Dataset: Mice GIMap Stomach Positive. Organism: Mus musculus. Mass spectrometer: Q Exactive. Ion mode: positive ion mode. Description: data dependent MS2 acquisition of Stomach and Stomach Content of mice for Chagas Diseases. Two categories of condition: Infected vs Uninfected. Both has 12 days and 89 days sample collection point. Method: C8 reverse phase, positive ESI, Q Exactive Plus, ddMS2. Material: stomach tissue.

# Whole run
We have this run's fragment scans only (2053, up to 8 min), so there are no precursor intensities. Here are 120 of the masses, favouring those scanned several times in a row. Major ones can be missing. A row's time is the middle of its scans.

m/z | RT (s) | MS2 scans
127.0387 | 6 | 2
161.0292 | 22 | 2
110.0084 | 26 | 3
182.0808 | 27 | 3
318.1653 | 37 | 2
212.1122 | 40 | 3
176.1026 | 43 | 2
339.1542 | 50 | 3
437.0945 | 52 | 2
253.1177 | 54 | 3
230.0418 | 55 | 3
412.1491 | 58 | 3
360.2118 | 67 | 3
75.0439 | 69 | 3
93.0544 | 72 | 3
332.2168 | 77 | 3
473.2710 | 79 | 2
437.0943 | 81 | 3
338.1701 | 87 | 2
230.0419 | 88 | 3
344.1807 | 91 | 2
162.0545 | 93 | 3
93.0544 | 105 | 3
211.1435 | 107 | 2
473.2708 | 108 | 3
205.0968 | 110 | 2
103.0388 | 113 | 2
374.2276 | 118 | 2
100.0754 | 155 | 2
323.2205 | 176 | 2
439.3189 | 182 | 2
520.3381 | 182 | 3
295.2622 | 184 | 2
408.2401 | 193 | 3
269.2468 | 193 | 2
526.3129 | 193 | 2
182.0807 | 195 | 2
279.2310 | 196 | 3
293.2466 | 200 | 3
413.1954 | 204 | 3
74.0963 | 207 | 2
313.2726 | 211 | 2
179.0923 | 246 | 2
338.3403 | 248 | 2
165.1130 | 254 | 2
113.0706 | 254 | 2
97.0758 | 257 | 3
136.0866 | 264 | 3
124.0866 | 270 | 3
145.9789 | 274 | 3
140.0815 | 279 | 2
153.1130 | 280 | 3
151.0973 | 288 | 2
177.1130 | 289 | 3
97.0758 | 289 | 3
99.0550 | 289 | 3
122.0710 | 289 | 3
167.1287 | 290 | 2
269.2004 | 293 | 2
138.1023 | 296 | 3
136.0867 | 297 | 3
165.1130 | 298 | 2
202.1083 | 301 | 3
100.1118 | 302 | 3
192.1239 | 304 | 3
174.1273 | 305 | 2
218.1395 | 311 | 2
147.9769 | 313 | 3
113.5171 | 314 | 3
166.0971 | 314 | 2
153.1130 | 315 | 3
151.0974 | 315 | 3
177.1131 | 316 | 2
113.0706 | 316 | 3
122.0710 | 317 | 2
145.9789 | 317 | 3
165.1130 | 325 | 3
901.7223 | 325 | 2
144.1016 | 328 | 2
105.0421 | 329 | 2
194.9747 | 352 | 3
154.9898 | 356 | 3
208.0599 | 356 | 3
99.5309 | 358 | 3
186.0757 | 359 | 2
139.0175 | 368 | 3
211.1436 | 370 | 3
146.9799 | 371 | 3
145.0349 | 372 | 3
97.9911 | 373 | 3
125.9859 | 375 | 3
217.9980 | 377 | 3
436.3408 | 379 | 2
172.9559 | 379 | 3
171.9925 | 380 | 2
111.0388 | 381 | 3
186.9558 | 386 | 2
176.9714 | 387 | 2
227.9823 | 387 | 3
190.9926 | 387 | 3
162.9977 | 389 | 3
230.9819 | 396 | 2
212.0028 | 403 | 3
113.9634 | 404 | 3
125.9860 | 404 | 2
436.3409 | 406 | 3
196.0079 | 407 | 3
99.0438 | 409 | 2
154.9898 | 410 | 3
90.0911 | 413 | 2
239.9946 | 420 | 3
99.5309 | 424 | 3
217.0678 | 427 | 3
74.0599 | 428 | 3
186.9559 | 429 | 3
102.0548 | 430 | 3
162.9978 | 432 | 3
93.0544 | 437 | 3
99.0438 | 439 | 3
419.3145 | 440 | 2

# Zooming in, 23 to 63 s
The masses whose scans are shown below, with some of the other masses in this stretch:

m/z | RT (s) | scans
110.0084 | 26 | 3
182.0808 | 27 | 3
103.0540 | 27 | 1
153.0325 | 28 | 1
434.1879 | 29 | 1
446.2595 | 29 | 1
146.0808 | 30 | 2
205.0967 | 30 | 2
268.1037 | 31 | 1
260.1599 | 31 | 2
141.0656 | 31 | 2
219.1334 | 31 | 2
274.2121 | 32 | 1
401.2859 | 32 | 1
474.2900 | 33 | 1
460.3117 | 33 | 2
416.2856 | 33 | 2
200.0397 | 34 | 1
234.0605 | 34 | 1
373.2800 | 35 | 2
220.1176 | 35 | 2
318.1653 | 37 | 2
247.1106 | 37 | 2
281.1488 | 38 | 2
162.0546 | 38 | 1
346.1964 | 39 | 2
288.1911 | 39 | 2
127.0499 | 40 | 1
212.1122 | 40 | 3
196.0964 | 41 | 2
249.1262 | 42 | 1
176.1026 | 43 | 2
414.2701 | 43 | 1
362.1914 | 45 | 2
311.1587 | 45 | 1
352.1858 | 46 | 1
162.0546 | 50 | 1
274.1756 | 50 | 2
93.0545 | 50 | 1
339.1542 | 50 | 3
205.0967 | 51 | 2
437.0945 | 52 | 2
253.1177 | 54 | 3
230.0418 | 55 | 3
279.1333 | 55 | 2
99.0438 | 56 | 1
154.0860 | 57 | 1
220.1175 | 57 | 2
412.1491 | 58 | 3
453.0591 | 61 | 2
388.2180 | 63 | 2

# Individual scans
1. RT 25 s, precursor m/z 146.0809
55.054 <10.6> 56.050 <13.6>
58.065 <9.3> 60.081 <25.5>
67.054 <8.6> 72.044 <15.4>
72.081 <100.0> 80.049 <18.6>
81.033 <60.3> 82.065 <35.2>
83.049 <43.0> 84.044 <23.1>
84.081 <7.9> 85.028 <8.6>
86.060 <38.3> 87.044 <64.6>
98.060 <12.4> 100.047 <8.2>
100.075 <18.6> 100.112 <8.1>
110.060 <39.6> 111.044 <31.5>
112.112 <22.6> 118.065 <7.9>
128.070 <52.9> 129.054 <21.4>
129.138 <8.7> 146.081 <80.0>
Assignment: The ion is C6H12NO3+. Estimated probability 0.99.
Peak assignments:
- m/z 55.054 C4H7+
- m/z 56.050 C3H6N+
- m/z 58.065 C3H8N+
- m/z 60.081 C3H10N+
- m/z 67.054 C5H7+
- m/z 72.044 C3H6NO+
- m/z 72.081 C4H10N+
- m/z 80.049 C5H6N+
- m/z 81.033 C5H5O+
- m/z 82.065 C5H8N+
- m/z 83.049 C5H7O+
- m/z 84.044 C4H6NO+
- m/z 84.081 C5H10N+
- m/z 85.028 C4H5O2+
- m/z 86.060 C4H8NO+
- m/z 87.044 C4H7O2+
- m/z 98.060 C5H8NO+
- m/z 100.075 C5H10NO+
- m/z 110.060 C6H8NO+
- m/z 111.044 C6H7O2+
- m/z 128.070 C6H10NO2+
- m/z 129.054 C6H9O3+
- m/z 146.081 precursor

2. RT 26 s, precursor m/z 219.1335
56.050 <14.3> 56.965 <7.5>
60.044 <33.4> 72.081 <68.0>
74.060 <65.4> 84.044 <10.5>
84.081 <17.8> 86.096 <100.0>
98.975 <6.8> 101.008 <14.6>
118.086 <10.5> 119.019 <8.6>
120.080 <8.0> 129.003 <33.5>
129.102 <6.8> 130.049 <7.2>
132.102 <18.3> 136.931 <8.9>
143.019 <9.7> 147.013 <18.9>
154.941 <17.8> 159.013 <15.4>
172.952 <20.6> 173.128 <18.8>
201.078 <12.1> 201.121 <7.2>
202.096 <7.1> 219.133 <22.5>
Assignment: Likely formula C9H18N2O4 ([M+H]+, ion C9H19N2O4+). Estimated probability 0.97.
Peak assignments:
- m/z 56.050 C3H6N+
- m/z 60.044 C2H6NO+
- m/z 72.081 C4H10N+
- m/z 74.060 C3H8NO+
- m/z 84.044 C4H6NO+
- m/z 84.081 C5H10N+
- m/z 86.096 C5H12N+
- m/z 118.086 C5H12NO2+
- m/z 120.080 C8H10N+
- m/z 129.102 C6H13N2O+
- m/z 130.049 C5H8NO3+
- m/z 132.102 C6H14NO2+
- m/z 173.128 C8H17N2O2+
- m/z 219.133 precursor

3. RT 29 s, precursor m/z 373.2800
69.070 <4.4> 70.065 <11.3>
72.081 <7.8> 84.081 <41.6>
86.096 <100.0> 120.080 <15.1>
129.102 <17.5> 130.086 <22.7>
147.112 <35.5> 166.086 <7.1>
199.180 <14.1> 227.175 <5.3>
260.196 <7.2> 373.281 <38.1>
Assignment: Level 2: isoleucylisoleucyllysine | C18H36N4O4 | [M+H]+ | CCC(C)C(N)C(=O)NC(C(=O)NC(CCCCN)C(=O)O)C(C)CC Isomers are not excluded.
Peak assignments:
- m/z 70.065 C4H8N+
- m/z 72.081 C4H10N+
- m/z 84.081 C5H10N+
- m/z 86.096 C5H12N+
- m/z 120.080 C8H10N+
- m/z 129.102 C6H13N2O+
- m/z 130.086 C6H12NO2+
- m/z 147.112 C6H15N2O2+
- m/z 199.180 C11H23N2O+
- m/z 227.175 C12H23N2O2+
- m/z 260.196 C12H26N3O3+
- m/z 373.281 precursor

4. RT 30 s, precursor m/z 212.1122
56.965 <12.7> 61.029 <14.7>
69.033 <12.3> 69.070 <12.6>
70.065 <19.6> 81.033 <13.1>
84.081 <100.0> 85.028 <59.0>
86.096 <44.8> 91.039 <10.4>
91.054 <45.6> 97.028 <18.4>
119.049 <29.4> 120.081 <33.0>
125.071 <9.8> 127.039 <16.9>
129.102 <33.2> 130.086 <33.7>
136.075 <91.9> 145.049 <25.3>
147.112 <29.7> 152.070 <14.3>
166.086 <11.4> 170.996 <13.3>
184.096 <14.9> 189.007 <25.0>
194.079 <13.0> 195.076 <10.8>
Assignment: The ion is C7H18NO6+. Estimated probability 0.91.
Peak assignments:
- m/z 61.029 C2H5O2+
- m/z 69.033 C4H5O+
- m/z 69.070 C5H9+
- m/z 81.033 C5H5O+
- m/z 85.028 C4H5O2+
- m/z 91.039 C3H7O3+
- m/z 97.028 C5H5O2+
- m/z 127.039 C6H7O3+
- m/z 145.049 C6H9O4+

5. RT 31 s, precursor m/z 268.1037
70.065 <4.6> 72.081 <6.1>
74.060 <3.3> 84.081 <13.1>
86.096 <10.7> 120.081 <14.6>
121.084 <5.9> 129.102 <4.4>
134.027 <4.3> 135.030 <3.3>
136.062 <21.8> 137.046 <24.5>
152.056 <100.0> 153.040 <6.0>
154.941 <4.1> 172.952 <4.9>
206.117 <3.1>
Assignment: Likely formula C10H13N5O4 ([M+H]+, ion C10H14N5O4+). Estimated probability 0.96. Likely class: Purine nucleosides.
Chance of each structure for C10H13N5O4 [M+H]+:
- 20% 2'-Deoxyguanosine, N=c1nc(O)c2ncn(C3CC(O)C(CO)O3)c2[nH]1
- 4% O=c1[nH]c(NC2CC(O)C(CO)O2)nc2nc[nH]c12
- 76% something else
Peak assignments:
- m/z 70.065 C4H8N+
- m/z 72.081 C4H10N+
- m/z 84.081 C5H10N+
- m/z 120.081 C8H10N+
- m/z 136.062 C5H6N5+
- m/z 137.046 C5H5N4O+
- m/z 152.056 C5H6N5O+
- m/z 153.040 C5H5N4O2+

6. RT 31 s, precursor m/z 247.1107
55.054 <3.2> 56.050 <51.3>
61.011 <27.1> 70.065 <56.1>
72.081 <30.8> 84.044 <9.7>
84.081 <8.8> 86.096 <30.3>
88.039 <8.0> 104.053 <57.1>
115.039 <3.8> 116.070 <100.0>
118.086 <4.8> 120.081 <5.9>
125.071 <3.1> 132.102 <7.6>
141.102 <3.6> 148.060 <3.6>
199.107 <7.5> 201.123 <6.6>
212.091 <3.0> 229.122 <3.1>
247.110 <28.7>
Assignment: Tentatively Methionylproline, CSCCC(N)C(=O)N1CCCC1C(=O)O or a related isomer (C10H18N2O3S, [M+H]+). Estimated probability 0.69.
Peak assignments:
- m/z 56.050 C3H6N+
- m/z 61.011 C2H5S+
- m/z 70.065 C4H8N+
- m/z 72.081 C4H10N+
- m/z 84.044 C4H6NO+
- m/z 84.081 C5H10N+
- m/z 86.096 C5H12N+
- m/z 88.039 C3H6NO2+
- m/z 104.053 C4H10NS+
- m/z 116.070 C5H10NO2+
- m/z 118.086 C5H12NO2+
- m/z 120.081 C8H10N+
- m/z 132.102 C6H14NO2+
- m/z 199.107 C9H15N2O3+
- m/z 201.123 C9H17N2O3+
- m/z 247.110 precursor

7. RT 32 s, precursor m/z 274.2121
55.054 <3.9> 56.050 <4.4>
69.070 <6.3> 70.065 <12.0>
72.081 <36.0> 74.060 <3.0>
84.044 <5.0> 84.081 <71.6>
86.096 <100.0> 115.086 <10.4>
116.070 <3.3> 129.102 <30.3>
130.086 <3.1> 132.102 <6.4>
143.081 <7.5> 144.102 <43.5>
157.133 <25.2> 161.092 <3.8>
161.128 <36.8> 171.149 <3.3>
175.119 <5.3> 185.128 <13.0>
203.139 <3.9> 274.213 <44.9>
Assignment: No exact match. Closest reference: isoleucyl-lysine, CCC(C)C(N)C(=O)NC(CCCCN)C(=O)O ([M+H]+ 260.1969), shifted by +14.0157 (+CH2). So [M+H]+ of C13H27N3O3. Suggests one more CH2 (methylated form or homolog). The link is tentative.
Peak assignments:
- m/z 56.050 C3H6N+
- m/z 69.070 C5H9+
- m/z 70.065 C4H8N+
- m/z 72.081 C4H10N+
- m/z 74.060 C3H8NO+
- m/z 84.044 C4H6NO+
- m/z 84.081 C5H10N+
- m/z 86.096 C5H12N+
- m/z 115.086 C5H11N2O+
- m/z 116.070 C5H10NO2+
- m/z 129.102 C6H13N2O+
- m/z 130.086 C6H12NO2+
- m/z 132.102 C6H14NO2+
- m/z 143.081 C6H11N2O2+
- m/z 144.102 C7H14NO2+
- m/z 157.133 C8H17N2O+
- m/z 161.128 C7H17N2O2+
- m/z 203.139 C9H19N2O3+
- m/z 274.213 precursor

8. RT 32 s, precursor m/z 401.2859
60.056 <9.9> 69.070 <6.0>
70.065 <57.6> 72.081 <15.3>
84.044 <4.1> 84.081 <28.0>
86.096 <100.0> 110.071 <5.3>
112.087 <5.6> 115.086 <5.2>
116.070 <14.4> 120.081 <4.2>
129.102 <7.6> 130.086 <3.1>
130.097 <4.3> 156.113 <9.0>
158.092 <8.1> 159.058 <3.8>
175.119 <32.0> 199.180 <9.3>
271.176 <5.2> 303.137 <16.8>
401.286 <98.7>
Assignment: Formula C18H36N6O4, ion [M+H]+. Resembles leucylisoleucylarginine (CCC(C)C(NC(=O)C(N)CC(C)C)C(=O)NC(CCCN=C(N)N)C(=O)O) but not peak for peak; possibly an isomer. Could also be leucylleucylarginine (CC(C)CC(N)C(=O)NC(CC(C)C)C(=O)NC(CCCN=C(N)N)C(=O)O).
Peak assignments:
- m/z 69.070 C5H9+
- m/z 70.065 C4H8N+
- m/z 72.081 C4H10N+
- m/z 84.044 C4H6NO+
- m/z 84.081 C5H10N+
- m/z 86.096 C5H12N+
- m/z 110.071 C5H8N3+
- m/z 112.087 C5H10N3+
- m/z 115.086 C5H11N2O+
- m/z 116.070 C5H10NO2+
- m/z 120.081 C8H10N+
- m/z 129.102 C6H13N2O+
- m/z 130.086 C6H12NO2+
- m/z 130.097 C5H12N3O+
- m/z 156.113 C7H14N3O+
- m/z 158.092 C6H12N3O2+
- m/z 175.119 C6H15N4O2+
- m/z 199.180 C11H23N2O+
- m/z 271.176 C12H23N4O3+
- m/z 401.286 precursor

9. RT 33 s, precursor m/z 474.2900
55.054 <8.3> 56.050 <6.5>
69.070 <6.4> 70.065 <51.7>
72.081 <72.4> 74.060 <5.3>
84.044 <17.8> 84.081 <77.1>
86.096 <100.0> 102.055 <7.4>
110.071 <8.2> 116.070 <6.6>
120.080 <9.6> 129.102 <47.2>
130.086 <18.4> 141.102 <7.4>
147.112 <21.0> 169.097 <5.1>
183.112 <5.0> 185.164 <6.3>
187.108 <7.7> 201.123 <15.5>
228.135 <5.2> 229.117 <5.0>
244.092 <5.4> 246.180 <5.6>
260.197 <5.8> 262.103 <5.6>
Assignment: Low-mass fragments fit 169.097 C8H13N2O2+, 147.112 C6H15N2O2+, 141.102 C7H13N2O+, 130.086 C6H12NO2+, 129.102 C6H13N2O+, 120.080 C8H10N+, 116.070 C5H10NO2+, 110.071 C5H8N3+, 102.055 C4H8NO2+, 86.096 C5H12N+, 84.081 C5H10N+, 84.044 C4H6NO+, 74.060 C3H8NO+, 72.081 C4H10N+, 70.065 C4H8N+, 69.070 C5H9+, 56.050 C3H6N+, 55.054 C4H7+. Possible markers: 86.096 (leucine or isoleucine immonium), 84.081 (lysine or pipecolate immonium), 84.044 (glutamate or glutamine fragment).

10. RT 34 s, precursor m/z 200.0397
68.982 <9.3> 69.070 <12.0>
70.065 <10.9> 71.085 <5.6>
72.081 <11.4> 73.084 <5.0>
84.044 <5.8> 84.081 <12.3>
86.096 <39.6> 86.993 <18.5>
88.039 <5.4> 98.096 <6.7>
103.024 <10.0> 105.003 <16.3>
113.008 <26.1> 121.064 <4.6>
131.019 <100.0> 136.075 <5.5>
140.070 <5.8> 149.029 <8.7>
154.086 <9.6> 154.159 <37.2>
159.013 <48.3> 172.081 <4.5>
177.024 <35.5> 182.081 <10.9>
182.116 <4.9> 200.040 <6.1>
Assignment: No annotation.

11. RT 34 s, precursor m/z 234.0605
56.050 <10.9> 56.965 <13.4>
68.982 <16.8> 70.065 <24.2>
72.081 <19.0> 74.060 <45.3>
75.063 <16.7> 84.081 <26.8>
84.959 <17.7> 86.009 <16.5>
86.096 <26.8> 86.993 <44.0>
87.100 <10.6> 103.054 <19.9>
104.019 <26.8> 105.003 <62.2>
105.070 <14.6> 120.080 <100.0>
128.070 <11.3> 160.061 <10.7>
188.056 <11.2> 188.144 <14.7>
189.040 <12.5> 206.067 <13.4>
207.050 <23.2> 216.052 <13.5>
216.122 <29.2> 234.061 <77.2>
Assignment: Mass differences fit HCN to 207.050, CO to 206.067, CH3NO to 189.040, CH2O2 to 188.056. Low-mass fragments fit 128.070 C6H10NO2+, 74.060 C3H8NO+, 72.081 C4H10N+, 70.065 C4H8N+, 56.050 C3H6N+. Possible markers: 70.065 (proline immonium).

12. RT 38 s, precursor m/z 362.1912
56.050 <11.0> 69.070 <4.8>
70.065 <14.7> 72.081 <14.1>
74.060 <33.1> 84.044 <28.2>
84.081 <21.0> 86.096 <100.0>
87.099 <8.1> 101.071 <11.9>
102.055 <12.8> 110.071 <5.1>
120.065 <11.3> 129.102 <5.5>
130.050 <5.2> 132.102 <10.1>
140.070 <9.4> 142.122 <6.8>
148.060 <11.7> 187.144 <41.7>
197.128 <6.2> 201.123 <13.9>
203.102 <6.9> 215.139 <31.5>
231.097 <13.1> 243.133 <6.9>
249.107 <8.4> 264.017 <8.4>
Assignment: Likely formula C15H27N3O7 ([M+H]+, ion C15H28N3O7+). Estimated probability 0.97.
Chance of each structure for C15H27N3O7 [M+H]+:
- 12% Leu-Thr-Glu, CC(C)CC(N)C(=O)NC(C(=O)NC(CCC(=O)O)C(=O)O)C(C)O
- 9% Ile-Thr-Glu, CCC(C)C(N)C(=O)NC(C(=O)NC(CCC(=O)O)C(=O)O)C(C)O
- 79% something else
Peak assignments:
- m/z 56.050 C3H6N+
- m/z 69.070 C5H9+
- m/z 70.065 C4H8N+
- m/z 72.081 C4H10N+
- m/z 74.060 C3H8NO+
- m/z 84.044 C4H6NO+
- m/z 84.081 C5H10N+
- m/z 86.096 C5H12N+
- m/z 101.071 C4H9N2O+
- m/z 102.055 C4H8NO2+
- m/z 110.071 C5H8N3+
- m/z 120.065 C4H10NO3+
- m/z 129.102 C6H13N2O+
- m/z 130.050 C5H8NO3+
- m/z 132.102 C6H14NO2+
- m/z 140.070 C7H10NO2+
- m/z 142.122 C8H16NO+
- m/z 148.060 C5H10NO4+
- m/z 187.144 C9H19N2O2+
- m/z 197.128 C10H17N2O2+
- m/z 201.123 C9H17N2O3+
- m/z 203.102 C8H15N2O4+
- m/z 215.139 C10H19N2O3+
- m/z 231.097 C9H15N2O5+
- m/z 243.133 C11H19N2O4+
- m/z 249.107 C9H17N2O6+

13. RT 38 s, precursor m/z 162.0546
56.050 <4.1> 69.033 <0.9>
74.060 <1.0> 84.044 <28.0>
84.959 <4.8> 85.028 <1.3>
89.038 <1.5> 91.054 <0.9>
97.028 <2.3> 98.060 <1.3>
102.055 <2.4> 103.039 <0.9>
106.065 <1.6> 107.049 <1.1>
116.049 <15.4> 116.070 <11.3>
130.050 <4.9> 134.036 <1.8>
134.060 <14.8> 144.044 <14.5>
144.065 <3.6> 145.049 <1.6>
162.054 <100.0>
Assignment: The ion is C9H8NO2+.

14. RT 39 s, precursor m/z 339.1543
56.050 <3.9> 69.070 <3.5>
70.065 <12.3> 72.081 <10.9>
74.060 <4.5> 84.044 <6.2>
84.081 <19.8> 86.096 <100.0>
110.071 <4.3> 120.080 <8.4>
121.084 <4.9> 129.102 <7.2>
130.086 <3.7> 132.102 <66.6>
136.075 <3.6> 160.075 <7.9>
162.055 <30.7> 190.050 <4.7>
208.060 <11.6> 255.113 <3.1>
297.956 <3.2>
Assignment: Tentative composition C16H23N2O6+. Estimated probability 0.69. Likely class: Carboxylic acids and derivatives.
Peak assignments:
- m/z 70.065 C4H8N+
- m/z 72.081 C4H10N+
- m/z 74.060 C3H8NO+
- m/z 84.044 C4H6NO+
- m/z 84.081 C5H10N+
- m/z 86.096 C5H12N+
- m/z 120.080 C8H10N+
- m/z 129.102 C6H13N2O+
- m/z 132.102 C6H14NO2+
- m/z 160.075 C10H10NO+
- m/z 162.055 C9H8NO2+
- m/z 190.050 C10H8NO3+
- m/z 208.060 C10H10NO4+

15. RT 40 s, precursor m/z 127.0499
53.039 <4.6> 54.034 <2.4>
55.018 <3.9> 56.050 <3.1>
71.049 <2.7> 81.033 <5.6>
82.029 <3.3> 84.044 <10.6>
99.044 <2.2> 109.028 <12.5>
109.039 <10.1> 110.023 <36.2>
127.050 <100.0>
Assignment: Likely Thymine, Cc1cnc(O)nc1O (C5H6N2O2, [M+H]+). Estimated probability 0.88.
Chance of each structure for C5H6N2O2 [M+H]+:
- 88% Thymine, Cc1cnc(O)nc1O
- 12% something else
Peak assignments:
- m/z 53.039 C4H5+
- m/z 54.034 C3H4N+
- m/z 55.018 C3H3O+
- m/z 56.050 C3H6N+
- m/z 71.049 C4H7O+
- m/z 82.029 C4H4NO+
- m/z 84.044 C4H6NO+
- m/z 109.039 C5H5N2O+
- m/z 110.023 C5H4NO2+
- m/z 127.050 precursor

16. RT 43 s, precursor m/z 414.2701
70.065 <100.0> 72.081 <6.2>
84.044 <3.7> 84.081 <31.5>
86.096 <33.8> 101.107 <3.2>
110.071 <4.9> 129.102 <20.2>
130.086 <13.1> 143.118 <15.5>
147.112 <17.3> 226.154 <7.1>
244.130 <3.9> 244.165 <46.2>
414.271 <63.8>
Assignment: Likely formula C19H35N5O5 ([M+H]+, ion C19H36N5O5+). Estimated probability 0.99. Likely class: Polypeptides.
Peak assignments:
- m/z 70.065 C4H8N+
- m/z 72.081 C4H10N+
- m/z 84.081 C5H10N+
- m/z 86.096 C5H12N+
- m/z 110.071 C5H8N3+
- m/z 129.102 C6H13N2O+
- m/z 130.086 C6H12NO2+
- m/z 143.118 C7H15N2O+
- m/z 147.112 C6H15N2O2+
- m/z 226.154 C11H20N3O2+
- m/z 244.165 C11H22N3O3+
- m/z 414.271 precursor

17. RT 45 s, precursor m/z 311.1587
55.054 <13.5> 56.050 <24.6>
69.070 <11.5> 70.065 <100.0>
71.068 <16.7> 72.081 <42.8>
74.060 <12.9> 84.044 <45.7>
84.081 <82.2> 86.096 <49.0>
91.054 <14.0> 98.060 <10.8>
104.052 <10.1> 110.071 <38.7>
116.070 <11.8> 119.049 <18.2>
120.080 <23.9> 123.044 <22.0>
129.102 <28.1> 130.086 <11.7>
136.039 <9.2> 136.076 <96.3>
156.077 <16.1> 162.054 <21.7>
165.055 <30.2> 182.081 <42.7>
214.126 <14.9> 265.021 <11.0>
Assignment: Tentative composition C15H23N2O5+. This spectrum alone may not be enough to confirm it. Estimated probability 0.71.
Peak assignments:
- m/z 55.054 C4H7+
- m/z 56.050 C3H6N+
- m/z 69.070 C5H9+
- m/z 70.065 C4H8N+
- m/z 72.081 C4H10N+
- m/z 74.060 C3H8NO+
- m/z 84.044 C4H6NO+
- m/z 84.081 C5H10N+
- m/z 86.096 C5H12N+
- m/z 91.054 C7H7+
- m/z 98.060 C5H8NO+
- m/z 116.070 C5H10NO2+
- m/z 119.049 C8H7O+
- m/z 120.080 C8H10N+
- m/z 123.044 C7H7O2+
- m/z 129.102 C6H13N2O+
- m/z 130.086 C6H12NO2+
- m/z 136.039 C7H6NO2+
- m/z 136.076 C8H10NO+
- m/z 162.054 C9H8NO2+
- m/z 165.055 C9H9O3+
- m/z 182.081 C9H12NO3+

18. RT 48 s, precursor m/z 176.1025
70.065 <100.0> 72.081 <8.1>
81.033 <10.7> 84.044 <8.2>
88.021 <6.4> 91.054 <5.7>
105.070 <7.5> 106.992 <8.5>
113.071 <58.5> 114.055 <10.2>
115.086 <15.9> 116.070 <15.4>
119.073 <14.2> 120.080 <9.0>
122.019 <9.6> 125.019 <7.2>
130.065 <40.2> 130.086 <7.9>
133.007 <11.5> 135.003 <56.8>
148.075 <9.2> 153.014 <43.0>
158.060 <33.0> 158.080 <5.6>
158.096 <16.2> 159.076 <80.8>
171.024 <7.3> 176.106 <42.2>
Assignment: Likely formula C6H13N3O3 ([M+H]+, ion C6H14N3O3+). Estimated probability 0.90.
Chance of each structure for C6H13N3O3 [M+H]+:
- 38% Citrulline, NC(=O)NCCCC(N)C(=O)O
- 5% 5-Guanidino-2-hydroxypentanoic acid, N=C(N)NCCCC(O)C(=O)O
- 57% something else
Peak assignments:
- m/z 70.065 C4H8N+
- m/z 72.081 C4H10N+
- m/z 81.033 C5H5O+
- m/z 84.044 C4H6NO+
- m/z 113.071 C5H9N2O+
- m/z 114.055 C5H8NO2+
- m/z 115.086 C5H11N2O+
- m/z 116.070 C5H10NO2+
- m/z 159.076 C6H11N2O3+

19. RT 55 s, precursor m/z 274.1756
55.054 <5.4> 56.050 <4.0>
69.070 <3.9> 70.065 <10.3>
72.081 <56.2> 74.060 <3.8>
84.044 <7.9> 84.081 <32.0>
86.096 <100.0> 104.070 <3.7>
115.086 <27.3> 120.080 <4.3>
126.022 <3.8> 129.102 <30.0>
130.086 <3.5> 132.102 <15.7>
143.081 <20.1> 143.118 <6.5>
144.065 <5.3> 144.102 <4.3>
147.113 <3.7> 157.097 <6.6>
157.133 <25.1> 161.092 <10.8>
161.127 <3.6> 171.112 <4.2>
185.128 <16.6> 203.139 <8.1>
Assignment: Likely formula C12H23N3O4 ([M+H]+, ion C12H24N3O4+). Estimated probability 0.97.
Chance of each structure for C12H23N3O4 [M+H]+:
- 12% Ala-Ala-Ile, CCC(C)C(NC(=O)C(C)NC(=O)C(C)N)C(=O)O
- 12% Gly-Val-Val, CC(C)C(NC(=O)C(NC(=O)CN)C(C)C)C(=O)O
- 76% something else
Peak assignments:
- m/z 55.054 C4H7+
- m/z 70.065 C4H8N+
- m/z 72.081 C4H10N+
- m/z 84.044 C4H6NO+
- m/z 84.081 C5H10N+
- m/z 86.096 C5H12N+
- m/z 115.086 C5H11N2O+
- m/z 120.080 C8H10N+
- m/z 129.102 C6H13N2O+
- m/z 132.102 C6H14NO2+
- m/z 143.081 C6H11N2O2+
- m/z 143.118 C7H15N2O+
- m/z 144.065 C6H10NO3+
- m/z 144.102 C7H14NO2+
- m/z 157.097 C7H13N2O2+
- m/z 157.133 C8H17N2O+
- m/z 161.092 C6H13N2O3+
- m/z 171.112 C8H15N2O2+
- m/z 185.128 C9H17N2O2+
- m/z 203.139 C9H19N2O3+

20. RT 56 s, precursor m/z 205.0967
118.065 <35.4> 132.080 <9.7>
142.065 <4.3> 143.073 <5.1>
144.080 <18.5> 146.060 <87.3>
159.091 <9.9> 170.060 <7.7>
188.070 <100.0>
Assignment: Putatively Tryptophan (C11H12N2O2, [M+H]+): NC(Cc1c[nH]c2ccccc12)C(=O)O.
Peak assignments:
- m/z 118.065 C8H8N+ (piece *c1c[nH]c2ccccc12)
- m/z 132.080 C9H10N+ (piece *Cc1c[nH]c2ccccc12)
- m/z 142.065 C10H8N+
- m/z 144.080 C10H10N+
- m/z 146.060 C9H8NO+
- m/z 159.091 C10H11N2+ tryptophan immonium
- m/z 170.060 C11H8NO+
- m/z 188.070 C11H10NO2+

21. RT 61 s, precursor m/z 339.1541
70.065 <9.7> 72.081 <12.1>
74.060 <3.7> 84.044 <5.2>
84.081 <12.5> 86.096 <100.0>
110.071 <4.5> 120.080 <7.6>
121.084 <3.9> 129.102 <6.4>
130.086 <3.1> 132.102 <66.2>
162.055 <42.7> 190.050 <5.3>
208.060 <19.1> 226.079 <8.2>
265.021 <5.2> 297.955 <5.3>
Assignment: Tentative composition C16H23N2O6+. Estimated probability 0.69.
Peak assignments:
- m/z 70.065 C4H8N+
- m/z 72.081 C4H10N+
- m/z 84.044 C4H6NO+
- m/z 84.081 C5H10N+
- m/z 86.096 C5H12N+
- m/z 120.080 C8H10N+
- m/z 129.102 C6H13N2O+
- m/z 132.102 C6H14NO2+
- m/z 162.055 C9H8NO2+
- m/z 190.050 C10H8NO3+
- m/z 208.060 C10H10NO4+

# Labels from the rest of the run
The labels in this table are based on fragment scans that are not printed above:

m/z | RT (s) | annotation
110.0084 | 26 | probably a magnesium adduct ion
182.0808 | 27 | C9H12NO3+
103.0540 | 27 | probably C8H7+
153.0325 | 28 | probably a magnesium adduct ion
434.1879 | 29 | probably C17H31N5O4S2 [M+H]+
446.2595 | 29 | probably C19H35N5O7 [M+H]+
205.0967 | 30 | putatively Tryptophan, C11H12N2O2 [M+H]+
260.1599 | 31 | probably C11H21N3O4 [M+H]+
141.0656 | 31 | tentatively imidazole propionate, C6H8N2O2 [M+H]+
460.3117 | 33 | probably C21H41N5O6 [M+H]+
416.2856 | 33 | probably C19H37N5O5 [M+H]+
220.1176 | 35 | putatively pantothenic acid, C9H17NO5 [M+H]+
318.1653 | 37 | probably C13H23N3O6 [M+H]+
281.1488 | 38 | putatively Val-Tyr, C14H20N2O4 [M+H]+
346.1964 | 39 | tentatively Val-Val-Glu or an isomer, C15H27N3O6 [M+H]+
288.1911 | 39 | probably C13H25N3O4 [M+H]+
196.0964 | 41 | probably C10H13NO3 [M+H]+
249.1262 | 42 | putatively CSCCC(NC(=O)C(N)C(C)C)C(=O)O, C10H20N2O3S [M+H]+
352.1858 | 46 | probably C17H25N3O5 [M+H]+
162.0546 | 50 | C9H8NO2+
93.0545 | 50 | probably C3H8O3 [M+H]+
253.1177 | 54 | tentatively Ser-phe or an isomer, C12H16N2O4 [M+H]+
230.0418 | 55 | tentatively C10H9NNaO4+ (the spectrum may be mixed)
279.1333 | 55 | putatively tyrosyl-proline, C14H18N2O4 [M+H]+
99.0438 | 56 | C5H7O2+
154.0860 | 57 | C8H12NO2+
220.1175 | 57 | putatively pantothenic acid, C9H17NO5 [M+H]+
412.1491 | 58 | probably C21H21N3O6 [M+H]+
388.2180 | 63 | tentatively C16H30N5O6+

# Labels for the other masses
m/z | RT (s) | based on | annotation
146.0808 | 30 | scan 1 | C6H12NO3+
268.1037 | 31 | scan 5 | probably C10H13N5O4 [M+H]+
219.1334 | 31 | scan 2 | probably C9H18N2O4 [M+H]+
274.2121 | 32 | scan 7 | probably C13H27N3O3 [M+H]+
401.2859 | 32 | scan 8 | tentatively leucylisoleucylarginine or an isomer, C18H36N6O4 [M+H]+
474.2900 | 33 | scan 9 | unknown
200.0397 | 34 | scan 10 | unknown
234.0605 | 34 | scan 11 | unknown
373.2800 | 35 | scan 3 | putatively isoleucylisoleucyllysine or an isomer, C18H36N4O4 [M+H]+
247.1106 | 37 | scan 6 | tentatively Methionylproline or an isomer, C10H18N2O3S [M+H]+
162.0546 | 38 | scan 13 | probably C9H8NO2+
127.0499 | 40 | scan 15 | likely Thymine, C5H6N2O2 [M+H]+
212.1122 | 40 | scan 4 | C7H18NO6+
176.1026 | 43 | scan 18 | probably C6H13N3O3 [M+H]+
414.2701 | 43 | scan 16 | probably C19H35N5O5 [M+H]+
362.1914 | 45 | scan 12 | probably C15H27N3O7 [M+H]+
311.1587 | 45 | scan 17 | tentatively C15H23N2O5+
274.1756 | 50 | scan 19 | probably C12H23N3O4 [M+H]+
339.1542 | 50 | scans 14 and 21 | tentatively C16H23N2O6+
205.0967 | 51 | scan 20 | putatively Tryptophan, C11H12N2O2 [M+H]+
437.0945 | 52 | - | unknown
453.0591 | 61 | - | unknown